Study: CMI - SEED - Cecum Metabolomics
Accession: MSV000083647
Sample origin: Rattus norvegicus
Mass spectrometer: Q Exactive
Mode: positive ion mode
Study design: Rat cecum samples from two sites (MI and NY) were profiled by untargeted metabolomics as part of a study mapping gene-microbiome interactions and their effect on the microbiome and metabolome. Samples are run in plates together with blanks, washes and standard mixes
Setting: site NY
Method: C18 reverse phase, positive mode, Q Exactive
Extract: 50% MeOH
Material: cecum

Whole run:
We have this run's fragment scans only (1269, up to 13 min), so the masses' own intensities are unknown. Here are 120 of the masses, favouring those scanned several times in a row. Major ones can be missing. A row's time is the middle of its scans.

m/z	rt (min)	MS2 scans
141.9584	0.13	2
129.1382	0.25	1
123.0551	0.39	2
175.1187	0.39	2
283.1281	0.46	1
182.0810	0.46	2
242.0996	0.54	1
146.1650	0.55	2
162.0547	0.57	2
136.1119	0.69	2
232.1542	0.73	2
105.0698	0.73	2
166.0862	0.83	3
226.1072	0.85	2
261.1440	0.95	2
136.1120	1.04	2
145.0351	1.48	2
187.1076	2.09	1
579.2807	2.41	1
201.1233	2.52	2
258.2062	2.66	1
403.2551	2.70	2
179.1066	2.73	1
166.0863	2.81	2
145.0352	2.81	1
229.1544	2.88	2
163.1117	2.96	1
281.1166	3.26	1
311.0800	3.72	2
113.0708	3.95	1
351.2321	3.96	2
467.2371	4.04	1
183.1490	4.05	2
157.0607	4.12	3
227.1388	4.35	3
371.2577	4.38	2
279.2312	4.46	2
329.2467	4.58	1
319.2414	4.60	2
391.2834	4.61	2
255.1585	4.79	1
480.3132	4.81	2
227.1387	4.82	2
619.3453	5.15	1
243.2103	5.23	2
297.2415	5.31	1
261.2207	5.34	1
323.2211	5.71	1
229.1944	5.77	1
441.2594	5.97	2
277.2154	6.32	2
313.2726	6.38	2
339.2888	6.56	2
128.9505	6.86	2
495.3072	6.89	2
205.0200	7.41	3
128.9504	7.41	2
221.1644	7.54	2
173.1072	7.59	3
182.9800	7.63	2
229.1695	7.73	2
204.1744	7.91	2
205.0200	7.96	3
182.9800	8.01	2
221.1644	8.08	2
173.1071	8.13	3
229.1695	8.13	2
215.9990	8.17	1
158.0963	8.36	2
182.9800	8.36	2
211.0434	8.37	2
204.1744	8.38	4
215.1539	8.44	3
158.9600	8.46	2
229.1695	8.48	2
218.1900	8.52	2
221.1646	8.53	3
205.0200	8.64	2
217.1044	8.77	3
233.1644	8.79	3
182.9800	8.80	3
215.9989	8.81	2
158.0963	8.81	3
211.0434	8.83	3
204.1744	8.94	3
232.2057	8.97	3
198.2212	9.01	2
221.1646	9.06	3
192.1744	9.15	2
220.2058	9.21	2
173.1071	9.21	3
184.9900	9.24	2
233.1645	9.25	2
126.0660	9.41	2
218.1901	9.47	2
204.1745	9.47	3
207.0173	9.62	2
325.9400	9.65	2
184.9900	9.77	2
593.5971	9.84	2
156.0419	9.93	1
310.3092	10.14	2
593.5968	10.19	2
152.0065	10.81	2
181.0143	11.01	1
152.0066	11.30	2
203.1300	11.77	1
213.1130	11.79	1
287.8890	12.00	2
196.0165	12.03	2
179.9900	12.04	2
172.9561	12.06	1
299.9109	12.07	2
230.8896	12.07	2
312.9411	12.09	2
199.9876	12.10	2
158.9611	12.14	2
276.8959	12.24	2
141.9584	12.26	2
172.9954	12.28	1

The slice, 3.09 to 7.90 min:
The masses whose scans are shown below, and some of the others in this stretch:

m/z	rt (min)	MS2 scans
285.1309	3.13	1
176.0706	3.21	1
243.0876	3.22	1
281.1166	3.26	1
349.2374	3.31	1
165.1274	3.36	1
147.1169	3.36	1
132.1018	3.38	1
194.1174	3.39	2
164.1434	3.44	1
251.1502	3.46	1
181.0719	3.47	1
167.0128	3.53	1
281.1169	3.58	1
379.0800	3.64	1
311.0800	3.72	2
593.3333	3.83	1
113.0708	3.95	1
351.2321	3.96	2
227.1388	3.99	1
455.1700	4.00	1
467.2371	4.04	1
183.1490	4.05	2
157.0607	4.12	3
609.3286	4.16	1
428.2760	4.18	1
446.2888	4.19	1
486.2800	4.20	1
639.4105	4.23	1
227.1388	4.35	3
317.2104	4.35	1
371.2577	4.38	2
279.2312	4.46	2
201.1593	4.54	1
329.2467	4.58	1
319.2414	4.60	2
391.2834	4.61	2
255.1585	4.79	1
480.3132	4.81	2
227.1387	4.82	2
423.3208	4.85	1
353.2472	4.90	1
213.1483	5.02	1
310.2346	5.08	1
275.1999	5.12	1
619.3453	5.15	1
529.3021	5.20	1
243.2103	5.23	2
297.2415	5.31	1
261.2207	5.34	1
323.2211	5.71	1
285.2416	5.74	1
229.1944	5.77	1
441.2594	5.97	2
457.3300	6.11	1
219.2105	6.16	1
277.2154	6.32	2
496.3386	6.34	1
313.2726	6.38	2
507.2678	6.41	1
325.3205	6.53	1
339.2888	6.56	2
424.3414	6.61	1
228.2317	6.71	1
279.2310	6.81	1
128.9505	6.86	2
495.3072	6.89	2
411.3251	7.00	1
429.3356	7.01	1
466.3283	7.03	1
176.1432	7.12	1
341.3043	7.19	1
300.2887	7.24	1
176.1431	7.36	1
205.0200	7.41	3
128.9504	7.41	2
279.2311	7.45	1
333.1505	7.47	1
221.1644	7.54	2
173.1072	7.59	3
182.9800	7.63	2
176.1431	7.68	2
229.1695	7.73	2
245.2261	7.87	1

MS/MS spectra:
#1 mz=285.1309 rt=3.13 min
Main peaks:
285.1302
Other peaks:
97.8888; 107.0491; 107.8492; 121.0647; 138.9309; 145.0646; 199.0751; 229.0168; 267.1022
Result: By mass alone: 121.0647 C8H9O+, 107.0491 C7H7O+.

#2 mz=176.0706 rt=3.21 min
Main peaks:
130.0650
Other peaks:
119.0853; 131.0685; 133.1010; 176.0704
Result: [M+H]+ of C10H9NO2, probably Indole-3-acetic acid, O=C(O)Cc1c[nH]c2ccccc12.
Peaks:
m/z 130.0650 C9H8N+ indolylmethyl (quinolinium)
m/z 176.0704 precursor
Chance of each structure for C10H9NO2 [M+H]+:
Indole-3-acetic acid, O=C(O)Cc1c[nH]c2ccccc12 (0.77)
none of these (0.23)

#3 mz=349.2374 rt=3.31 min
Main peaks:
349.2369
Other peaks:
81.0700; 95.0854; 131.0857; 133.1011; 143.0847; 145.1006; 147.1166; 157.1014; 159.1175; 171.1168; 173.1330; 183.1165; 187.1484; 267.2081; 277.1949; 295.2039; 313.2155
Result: [M+H]+ of C21H32O4; a weak lead is Alfadolone, CC12CC(=O)C3C(CCC4CC(O)CCC43C)C1CCC2C(=O)CO or something close to it. This scan alone may not settle the call.
Peaks:
m/z 81.0700 C6H9+
m/z 95.0854 C7H11+
m/z 131.0857 C10H11+
m/z 133.1011 C10H13+
m/z 143.0847 C11H11+
m/z 145.1006 C11H13+
m/z 147.1166 C11H15+
m/z 157.1014 C12H13+ loss of C9H20O4
m/z 159.1175 C12H15+ loss of C9H18O4
m/z 171.1168 C13H15+ loss of C8H18O4
m/z 173.1330 C13H17+ loss of C8H16O4
m/z 183.1165 C14H15+
m/z 187.1484 C14H19+ loss of C7H14O4
m/z 277.1949 C21H25+
m/z 313.2155 C21H29O2+ loss of 2 H2O
m/z 349.2369 precursor
Chance of each structure for C21H32O4 [M+H]+:
Alfadolone, CC12CC(=O)C3C(CCC4CC(O)CCC43C)C1CCC2C(=O)CO (0.40)
17alpha,21-Dihydroxypregnenolone, CC12CCC(O)CC1=CCC1C2CCC2(C)C1CCC2(O)C(=O)CO (0.07)
COC(=O)C=C1CCC2C(CCC3(C)C(OC)CCC23)C1(C)CC=O (0.04)
none of these (0.49)

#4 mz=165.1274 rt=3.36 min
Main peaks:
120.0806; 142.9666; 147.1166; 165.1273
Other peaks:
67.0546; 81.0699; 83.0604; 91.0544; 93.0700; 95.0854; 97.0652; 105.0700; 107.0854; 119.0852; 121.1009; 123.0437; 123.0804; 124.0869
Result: Mass differences fit H2O to 147.1166, C2H6O to 119.0852. By mass alone: 147.1166 C11H15+, 124.0869 C6H10N3+, 123.0804 C8H11O+, 121.1009 C9H13+, 120.0806 C8H10N+, 119.0852 C9H11+, 107.0854 C8H11+, 105.0700 C8H9+, 97.0652 C6H9O+, 95.0854 C7H11+, 93.0700 C7H9+, 91.0544 C7H7+, 81.0699 C6H9+, 67.0546 C5H7+. Commonly read as 120.0806 (phenylalanine immonium), though other structures fit.

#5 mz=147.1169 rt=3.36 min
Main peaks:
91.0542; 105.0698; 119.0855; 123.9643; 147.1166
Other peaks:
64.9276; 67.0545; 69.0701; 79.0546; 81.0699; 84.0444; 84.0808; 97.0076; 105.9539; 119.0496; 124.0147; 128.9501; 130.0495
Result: Best ion formula, uncertain: C11H15+.
Peaks:
m/z 67.0545 C5H7+ loss of C6H8
m/z 69.0701 C5H9+ loss of C6H6
m/z 79.0546 C6H7+ loss of C5H8
m/z 81.0699 C6H9+ loss of C5H6
m/z 91.0542 C7H7+ loss of C4H8
m/z 105.0698 C8H9+ loss of C3H6
m/z 119.0855 C9H11+ loss of C2H4
m/z 147.1166 precursor

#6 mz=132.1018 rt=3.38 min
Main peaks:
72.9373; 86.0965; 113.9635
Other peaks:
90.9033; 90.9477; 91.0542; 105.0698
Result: C6H14NO2+; most likely C6H13NO2 as [M+H]+. No structure assigned.

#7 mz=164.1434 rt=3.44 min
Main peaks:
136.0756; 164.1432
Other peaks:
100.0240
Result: Best ion formula, uncertain: C11H18N+. This scan alone may not settle the call.

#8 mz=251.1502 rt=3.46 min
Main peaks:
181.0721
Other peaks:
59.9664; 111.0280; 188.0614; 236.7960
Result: Best ion formula, uncertain: C12H19N4O2+.
Peaks:
m/z 181.0721 C7H9N4O2+ loss of C5H10
Chance of each structure for C12H18N4O2 [M+H]+:
Verofylline, CCC(C)Cn1c(=O)n(C)c(=O)c2[nH]c(C)nc21 (0.39)
none of these (0.61)

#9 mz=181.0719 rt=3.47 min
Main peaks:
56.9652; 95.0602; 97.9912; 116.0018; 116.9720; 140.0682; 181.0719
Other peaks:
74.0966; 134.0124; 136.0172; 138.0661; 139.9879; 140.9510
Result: Mass differences fit HNCO to 138.0661. By mass alone: 138.0661 C6H8N3O+, 95.0602 C5H7N2+, 74.0966 C4H12N+.

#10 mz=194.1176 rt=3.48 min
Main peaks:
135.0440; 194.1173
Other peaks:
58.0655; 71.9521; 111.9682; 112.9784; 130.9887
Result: C11H16NO2+; most likely C11H16NO2 as [M]+. No structure assigned.
Peaks:
m/z 58.0655 C3H8N+ loss of C8H8O2
m/z 135.0440 C8H7O2+ loss of C3H9N
m/z 194.1173 precursor
Chance of each structure for C11H16NO2 [M]+:
(4-carboxyphenyl)methyl-trimethylazanium, C[N+](C)(C)Cc1ccc(C(=O)O)cc1 (0.48)
(3-carboxyphenyl)methyl-trimethylazanium, C[N+](C)(C)Cc1cccc(C(=O)O)c1 (0.03)
none of these (0.49)

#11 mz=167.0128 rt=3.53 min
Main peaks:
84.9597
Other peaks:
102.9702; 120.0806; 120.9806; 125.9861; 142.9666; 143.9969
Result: Likely calcium adduct ion: CaC5H7N2O2+.

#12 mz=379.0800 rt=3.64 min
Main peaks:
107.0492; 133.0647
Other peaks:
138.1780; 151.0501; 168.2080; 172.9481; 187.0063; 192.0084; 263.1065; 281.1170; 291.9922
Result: By mass alone: 107.0492 C7H7O+. Ranked ion formulas (unconfirmed): C13H19N2O9S+, score 0.32; C16H16ClN4O5+, score 0.12.

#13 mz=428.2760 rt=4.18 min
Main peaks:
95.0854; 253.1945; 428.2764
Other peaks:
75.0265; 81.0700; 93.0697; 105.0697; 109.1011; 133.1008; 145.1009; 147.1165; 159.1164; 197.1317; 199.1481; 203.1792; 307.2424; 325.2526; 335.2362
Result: By mass alone: 159.1164 C12H15+, 147.1165 C11H15+, 145.1009 C11H13+, 133.1008 C10H13+, 109.1011 C8H13+, 105.0697 C8H9+, 95.0854 C7H11+, 93.0697 C7H9+, 81.0700 C6H9+.

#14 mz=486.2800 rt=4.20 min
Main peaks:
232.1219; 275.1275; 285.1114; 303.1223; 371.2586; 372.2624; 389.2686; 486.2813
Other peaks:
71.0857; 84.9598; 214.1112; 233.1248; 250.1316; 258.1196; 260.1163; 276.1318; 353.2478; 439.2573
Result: Best ion formula, uncertain: C26H41NNaO6+. Another ion of the same compound would help confirm this.
Peaks:
m/z 71.0857 C5H11+
m/z 250.1316 C16H19NaO+•
m/z 275.1275 C16H19O4+
m/z 303.1223 C17H19O5+
m/z 353.2478 C24H33O2+
m/z 371.2586 C24H35O3+ loss of C2H6NNaO3
m/z 389.2686 C24H37O4+ loss of C2H4NNaO2
m/z 486.2813 precursor

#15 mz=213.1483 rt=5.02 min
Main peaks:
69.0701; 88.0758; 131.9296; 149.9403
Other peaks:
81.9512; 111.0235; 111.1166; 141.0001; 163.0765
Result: Reads as inorganic or metal-containing ion. This scan alone may not settle the call.

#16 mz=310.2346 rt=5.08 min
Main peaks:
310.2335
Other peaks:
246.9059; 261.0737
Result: Composition C16H33NNaO3+; not identified further. Another ion of the same compound would help confirm this.

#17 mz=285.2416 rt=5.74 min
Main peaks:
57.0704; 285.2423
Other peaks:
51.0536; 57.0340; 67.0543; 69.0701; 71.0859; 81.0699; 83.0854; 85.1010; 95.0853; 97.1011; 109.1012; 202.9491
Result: [M+H-H2O]+ of MG 14:0, C17H34O4; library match, given at the level the spectrum supports.
Peaks:
m/z 57.0340 C3H5O+
m/z 57.0704 C4H9+
m/z 67.0543 C5H7+
m/z 69.0701 C5H9+
m/z 71.0859 C5H11+
m/z 81.0699 C6H9+
m/z 83.0854 C6H11+
m/z 85.1010 C6H13+
m/z 95.0853 C7H11+ loss of C10H22O3
m/z 97.1011 C7H13+ loss of C10H20O3
m/z 109.1012 C8H13+ loss of C9H20O3
m/z 285.2423 precursor

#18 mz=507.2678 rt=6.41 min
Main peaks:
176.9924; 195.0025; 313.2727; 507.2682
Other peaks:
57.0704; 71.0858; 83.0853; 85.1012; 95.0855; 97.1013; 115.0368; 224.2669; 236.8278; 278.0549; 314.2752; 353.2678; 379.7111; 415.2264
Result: Lipid LPG 16:0 (C22H45O9P, [M+Na]+); chains and positions are not fixed.
Peaks:
m/z 57.0704 C4H9+
m/z 71.0858 C5H11+
m/z 83.0853 C6H11+
m/z 85.1012 C6H13+
m/z 95.0855 C7H11+
m/z 97.1013 C7H13+
m/z 115.0368 C3H8NaO3+
m/z 176.9924 C3H7NaO5P+
m/z 195.0025 C3H9NaO6P+
m/z 313.2727 C19H37O3+ loss of C3H8NaO6P
m/z 353.2678 C21H37O4+
m/z 507.2682 precursor

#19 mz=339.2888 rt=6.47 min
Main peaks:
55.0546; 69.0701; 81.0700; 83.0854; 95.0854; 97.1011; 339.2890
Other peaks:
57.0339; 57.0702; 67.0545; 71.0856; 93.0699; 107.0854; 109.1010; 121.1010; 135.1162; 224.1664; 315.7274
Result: Composition C21H39O3+; not identified further. Likely class: Glycerolipids.
Peaks:
m/z 55.0546 C4H7+
m/z 57.0339 C3H5O+
m/z 57.0702 C4H9+
m/z 67.0545 C5H7+
m/z 69.0701 C5H9+
m/z 71.0856 C5H11+
m/z 81.0700 C6H9+
m/z 83.0854 C6H11+
m/z 93.0699 C7H9+
m/z 95.0854 C7H11+
m/z 97.1011 C7H13+
m/z 107.0854 C8H11+
m/z 109.1010 C8H13+
m/z 121.1010 C9H13+
m/z 135.1162 C10H15+
m/z 339.2890 precursor

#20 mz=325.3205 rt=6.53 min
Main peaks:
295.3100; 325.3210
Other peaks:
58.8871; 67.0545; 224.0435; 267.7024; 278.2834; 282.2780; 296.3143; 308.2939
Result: Composition C20H41N2O+; not identified further.
Peaks:
m/z 278.2834 C19H36N+ loss of CH5NO
m/z 282.2780 C18H36NO+ loss of C2H5N
m/z 295.3100 C19H39N2+ loss of CH2O
m/z 308.2939 C20H38NO+ loss of NH3
m/z 325.3210 precursor

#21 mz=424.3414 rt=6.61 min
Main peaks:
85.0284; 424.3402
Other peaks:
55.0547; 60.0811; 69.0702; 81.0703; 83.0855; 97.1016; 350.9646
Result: Composition C25H46NO4+; not identified further. Likely class: Fatty Acyls.
Peaks:
m/z 60.0811 C3H10N+
m/z 69.0702 C5H9+
m/z 85.0284 C4H5O2+
m/z 97.1016 C7H13+
m/z 424.3402 precursor

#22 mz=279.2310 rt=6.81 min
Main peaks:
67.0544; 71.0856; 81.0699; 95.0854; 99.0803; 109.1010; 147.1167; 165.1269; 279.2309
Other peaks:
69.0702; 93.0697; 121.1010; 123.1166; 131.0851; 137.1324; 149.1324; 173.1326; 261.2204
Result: Composition C18H31O2+; not identified further. May be an in-source fragment.
Peaks:
m/z 67.0544 C5H7+
m/z 69.0702 C5H9+
m/z 71.0856 C5H11+
m/z 81.0699 C6H9+ loss of C12H22O2
m/z 93.0697 C7H9+ loss of C11H22O2
m/z 95.0854 C7H11+ loss of C11H20O2
m/z 99.0803 C6H11O+ loss of C12H20O
m/z 109.1010 C8H13+ loss of C10H18O2
m/z 121.1010 C9H13+ loss of C9H18O2
m/z 123.1166 C9H15+ loss of C9H16O2
m/z 131.0851 C10H11+
m/z 137.1324 C10H17+ loss of C8H14O2
m/z 147.1167 C11H15+ loss of C7H16O2
m/z 149.1324 C11H17+ loss of C7H14O2
m/z 165.1269 C11H17O+ loss of C7H14O
m/z 261.2204 C18H29O+ loss of H2O
m/z 279.2309 precursor

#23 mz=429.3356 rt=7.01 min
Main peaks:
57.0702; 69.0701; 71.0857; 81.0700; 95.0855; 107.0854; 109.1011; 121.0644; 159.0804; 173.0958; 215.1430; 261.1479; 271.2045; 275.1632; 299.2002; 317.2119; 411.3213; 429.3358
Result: Composition C28H45O3+; not identified further.
Peaks:
m/z 57.0702 C4H9+
m/z 69.0701 C5H9+
m/z 71.0857 C5H11+
m/z 81.0700 C6H9+
m/z 95.0855 C7H11+
m/z 107.0854 C8H11+
m/z 109.1011 C8H13+
m/z 121.0644 C8H9O+
m/z 159.0804 C11H11O+
m/z 173.0958 C12H13O+
m/z 215.1430 C15H19O+
m/z 261.1479 C16H21O3+ loss of C12H24
m/z 271.2045 C19H27O+ loss of C9H18O2
m/z 275.1632 C17H23O3+ loss of C11H22
m/z 299.2002 C20H27O2+ loss of C8H18O
m/z 317.2119 C20H29O3+ loss of C8H16
m/z 429.3358 precursor

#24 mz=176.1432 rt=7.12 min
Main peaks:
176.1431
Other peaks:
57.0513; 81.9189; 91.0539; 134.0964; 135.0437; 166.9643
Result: Composition C12H18N+; not identified further.
Peaks:
m/z 91.0539 C7H7+ loss of C5H11N
m/z 134.0964 C9H12N+ loss of C3H6
m/z 176.1431 precursor

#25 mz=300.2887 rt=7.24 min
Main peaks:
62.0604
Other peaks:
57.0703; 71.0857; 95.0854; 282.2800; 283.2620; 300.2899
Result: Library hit: Palmitoylethanolamide; C18H37NO2; [M+H]+; CCCCCCCCCCCCCCCC(=O)NCCO. Chain isomers are possible.
Peaks:
m/z 57.0703 C4H9+
m/z 62.0604 C2H8NO+
m/z 71.0857 C5H11+
m/z 95.0854 C7H11+
m/z 282.2800 C18H36NO+ loss of H2O
m/z 283.2620 C18H35O2+ loss of NH3
m/z 300.2899 precursor

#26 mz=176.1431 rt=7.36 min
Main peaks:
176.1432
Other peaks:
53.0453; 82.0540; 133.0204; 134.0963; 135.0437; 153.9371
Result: Composition C12H18N+; not identified further.
Peaks:
m/z 134.0963 C9H12N+ loss of C3H6
m/z 176.1432 precursor

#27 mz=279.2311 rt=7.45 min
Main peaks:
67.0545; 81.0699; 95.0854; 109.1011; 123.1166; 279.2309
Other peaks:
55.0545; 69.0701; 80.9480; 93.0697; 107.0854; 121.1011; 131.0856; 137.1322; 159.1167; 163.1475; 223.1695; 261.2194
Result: Composition C18H31O2+; not identified further.
Peaks:
m/z 67.0545 C5H7+
m/z 69.0701 C5H9+
m/z 81.0699 C6H9+ loss of C12H22O2
m/z 95.0854 C7H11+ loss of C11H20O2
m/z 107.0854 C8H11+ loss of C10H20O2
m/z 109.1011 C8H13+ loss of C10H18O2
m/z 121.1011 C9H13+ loss of C9H18O2
m/z 123.1166 C9H15+ loss of C9H16O2
m/z 131.0856 C10H11+
m/z 137.1322 C10H17+ loss of C8H14O2
m/z 279.2309 precursor

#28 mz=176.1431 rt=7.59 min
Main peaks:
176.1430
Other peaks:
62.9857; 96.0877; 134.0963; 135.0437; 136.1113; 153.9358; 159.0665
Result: Composition C12H18N+; not identified further.
Peaks:
m/z 134.0963 C9H12N+ loss of C3H6
m/z 136.1113 C9H14N+ loss of C3H4
m/z 176.1430 precursor

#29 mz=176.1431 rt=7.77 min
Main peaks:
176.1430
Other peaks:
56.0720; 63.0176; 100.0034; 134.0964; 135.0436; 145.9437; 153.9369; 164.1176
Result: Composition C12H18N+; not identified further.
Peaks:
m/z 134.0964 C9H12N+ loss of C3H6
m/z 176.1430 precursor

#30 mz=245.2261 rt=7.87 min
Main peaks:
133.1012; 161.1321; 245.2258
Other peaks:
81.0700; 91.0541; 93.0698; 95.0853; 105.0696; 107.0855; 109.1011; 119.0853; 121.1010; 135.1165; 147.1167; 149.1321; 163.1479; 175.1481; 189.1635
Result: Composition C18H29+; not identified further.
Peaks:
m/z 81.0700 C6H9+ loss of C12H20
m/z 91.0541 C7H7+ loss of C11H22
m/z 93.0698 C7H9+ loss of C11H20
m/z 95.0853 C7H11+ loss of C11H18
m/z 105.0696 C8H9+ loss of C10H20
m/z 107.0855 C8H11+ loss of C10H18
m/z 109.1011 C8H13+ loss of C10H16
m/z 119.0853 C9H11+ loss of C9H18
m/z 121.1010 C9H13+ loss of C9H16
m/z 133.1012 C10H13+ loss of C8H16
m/z 135.1165 C10H15+ loss of C8H14
m/z 147.1167 C11H15+ loss of C7H14
m/z 149.1321 C11H17+ loss of C7H12
m/z 161.1321 C12H17+ loss of C6H12
m/z 163.1479 C12H19+ loss of C6H10
m/z 175.1481 C13H19+ loss of C5H10
m/z 189.1635 C14H21+ loss of C4H8
m/z 245.2258 precursor

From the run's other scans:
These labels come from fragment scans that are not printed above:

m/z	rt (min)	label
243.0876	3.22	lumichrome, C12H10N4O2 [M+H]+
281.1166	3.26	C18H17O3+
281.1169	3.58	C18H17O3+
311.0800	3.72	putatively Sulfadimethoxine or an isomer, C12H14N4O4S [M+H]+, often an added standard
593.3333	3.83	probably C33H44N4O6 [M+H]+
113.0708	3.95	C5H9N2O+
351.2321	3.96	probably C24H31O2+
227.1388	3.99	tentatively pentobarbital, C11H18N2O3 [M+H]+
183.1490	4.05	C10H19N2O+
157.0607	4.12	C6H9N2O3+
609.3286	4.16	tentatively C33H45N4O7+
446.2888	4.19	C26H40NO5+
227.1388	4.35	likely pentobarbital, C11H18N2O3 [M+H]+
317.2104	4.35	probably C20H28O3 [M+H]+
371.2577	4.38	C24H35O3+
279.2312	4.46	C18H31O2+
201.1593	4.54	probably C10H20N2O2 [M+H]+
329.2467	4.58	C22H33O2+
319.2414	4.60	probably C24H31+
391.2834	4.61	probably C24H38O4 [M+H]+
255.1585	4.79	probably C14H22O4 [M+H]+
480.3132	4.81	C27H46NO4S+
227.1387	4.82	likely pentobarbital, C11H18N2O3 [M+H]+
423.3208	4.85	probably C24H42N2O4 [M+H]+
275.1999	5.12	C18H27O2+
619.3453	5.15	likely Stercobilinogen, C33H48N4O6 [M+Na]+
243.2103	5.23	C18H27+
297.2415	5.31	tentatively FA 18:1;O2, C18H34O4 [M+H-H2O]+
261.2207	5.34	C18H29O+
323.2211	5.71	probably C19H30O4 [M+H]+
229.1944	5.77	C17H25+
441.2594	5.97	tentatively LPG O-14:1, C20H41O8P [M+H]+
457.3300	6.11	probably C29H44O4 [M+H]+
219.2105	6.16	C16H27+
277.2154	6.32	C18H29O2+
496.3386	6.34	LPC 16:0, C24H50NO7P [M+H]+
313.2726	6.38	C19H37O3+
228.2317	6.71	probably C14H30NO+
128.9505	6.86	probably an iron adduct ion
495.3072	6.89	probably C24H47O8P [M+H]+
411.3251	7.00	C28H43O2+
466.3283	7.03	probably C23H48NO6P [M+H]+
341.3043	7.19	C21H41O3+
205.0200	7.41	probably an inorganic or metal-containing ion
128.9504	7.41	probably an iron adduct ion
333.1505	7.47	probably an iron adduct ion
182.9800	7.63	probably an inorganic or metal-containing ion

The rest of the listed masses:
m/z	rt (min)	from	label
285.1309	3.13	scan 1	unassigned
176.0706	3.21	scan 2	likely Indole-3-acetic acid, C10H9NO2 [M+H]+
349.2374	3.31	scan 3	tentatively Alfadolone or an isomer, C21H32O4 [M+H]+
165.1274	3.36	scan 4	unassigned
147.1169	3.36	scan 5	tentatively C11H15+
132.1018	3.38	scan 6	probably C6H13NO2 [M+H]+
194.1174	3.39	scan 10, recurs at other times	probably C11H16NO2 [M]+ (perhaps background, or a peak's tail)
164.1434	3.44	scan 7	tentatively C11H18N+
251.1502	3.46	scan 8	tentatively C12H19N4O2+
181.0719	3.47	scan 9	unassigned
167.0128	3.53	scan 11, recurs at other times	probably a calcium adduct ion (perhaps background, or a peak's tail)
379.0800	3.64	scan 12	unassigned
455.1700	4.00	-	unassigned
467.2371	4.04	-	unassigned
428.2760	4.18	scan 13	unassigned
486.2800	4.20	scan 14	tentatively C26H41NNaO6+
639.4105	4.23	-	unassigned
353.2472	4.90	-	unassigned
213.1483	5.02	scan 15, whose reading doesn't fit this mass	unassigned
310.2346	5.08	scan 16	probably C16H33NNaO3+
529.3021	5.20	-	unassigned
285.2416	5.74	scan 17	putatively MG 14:0, C17H34O4 [M+H-H2O]+
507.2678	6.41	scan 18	LPG 16:0, C22H45O9P [M+Na]+
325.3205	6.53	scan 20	C20H41N2O+
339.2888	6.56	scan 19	C21H39O3+
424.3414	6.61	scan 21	C25H46NO4+
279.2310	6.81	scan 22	C18H31O2+
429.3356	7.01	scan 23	C28H45O3+
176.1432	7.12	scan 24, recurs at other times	C12H18N+ (perhaps background, or a peak's tail)
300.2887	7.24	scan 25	putatively Palmitoylethanolamide or an isomer, C18H37NO2 [M+H]+
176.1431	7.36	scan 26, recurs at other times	C12H18N+ (perhaps background, or a peak's tail)
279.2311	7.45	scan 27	C18H31O2+
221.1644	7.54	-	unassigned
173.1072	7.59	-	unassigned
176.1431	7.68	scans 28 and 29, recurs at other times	C12H18N+ (perhaps background, or a peak's tail)
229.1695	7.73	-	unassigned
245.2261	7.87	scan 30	C18H29+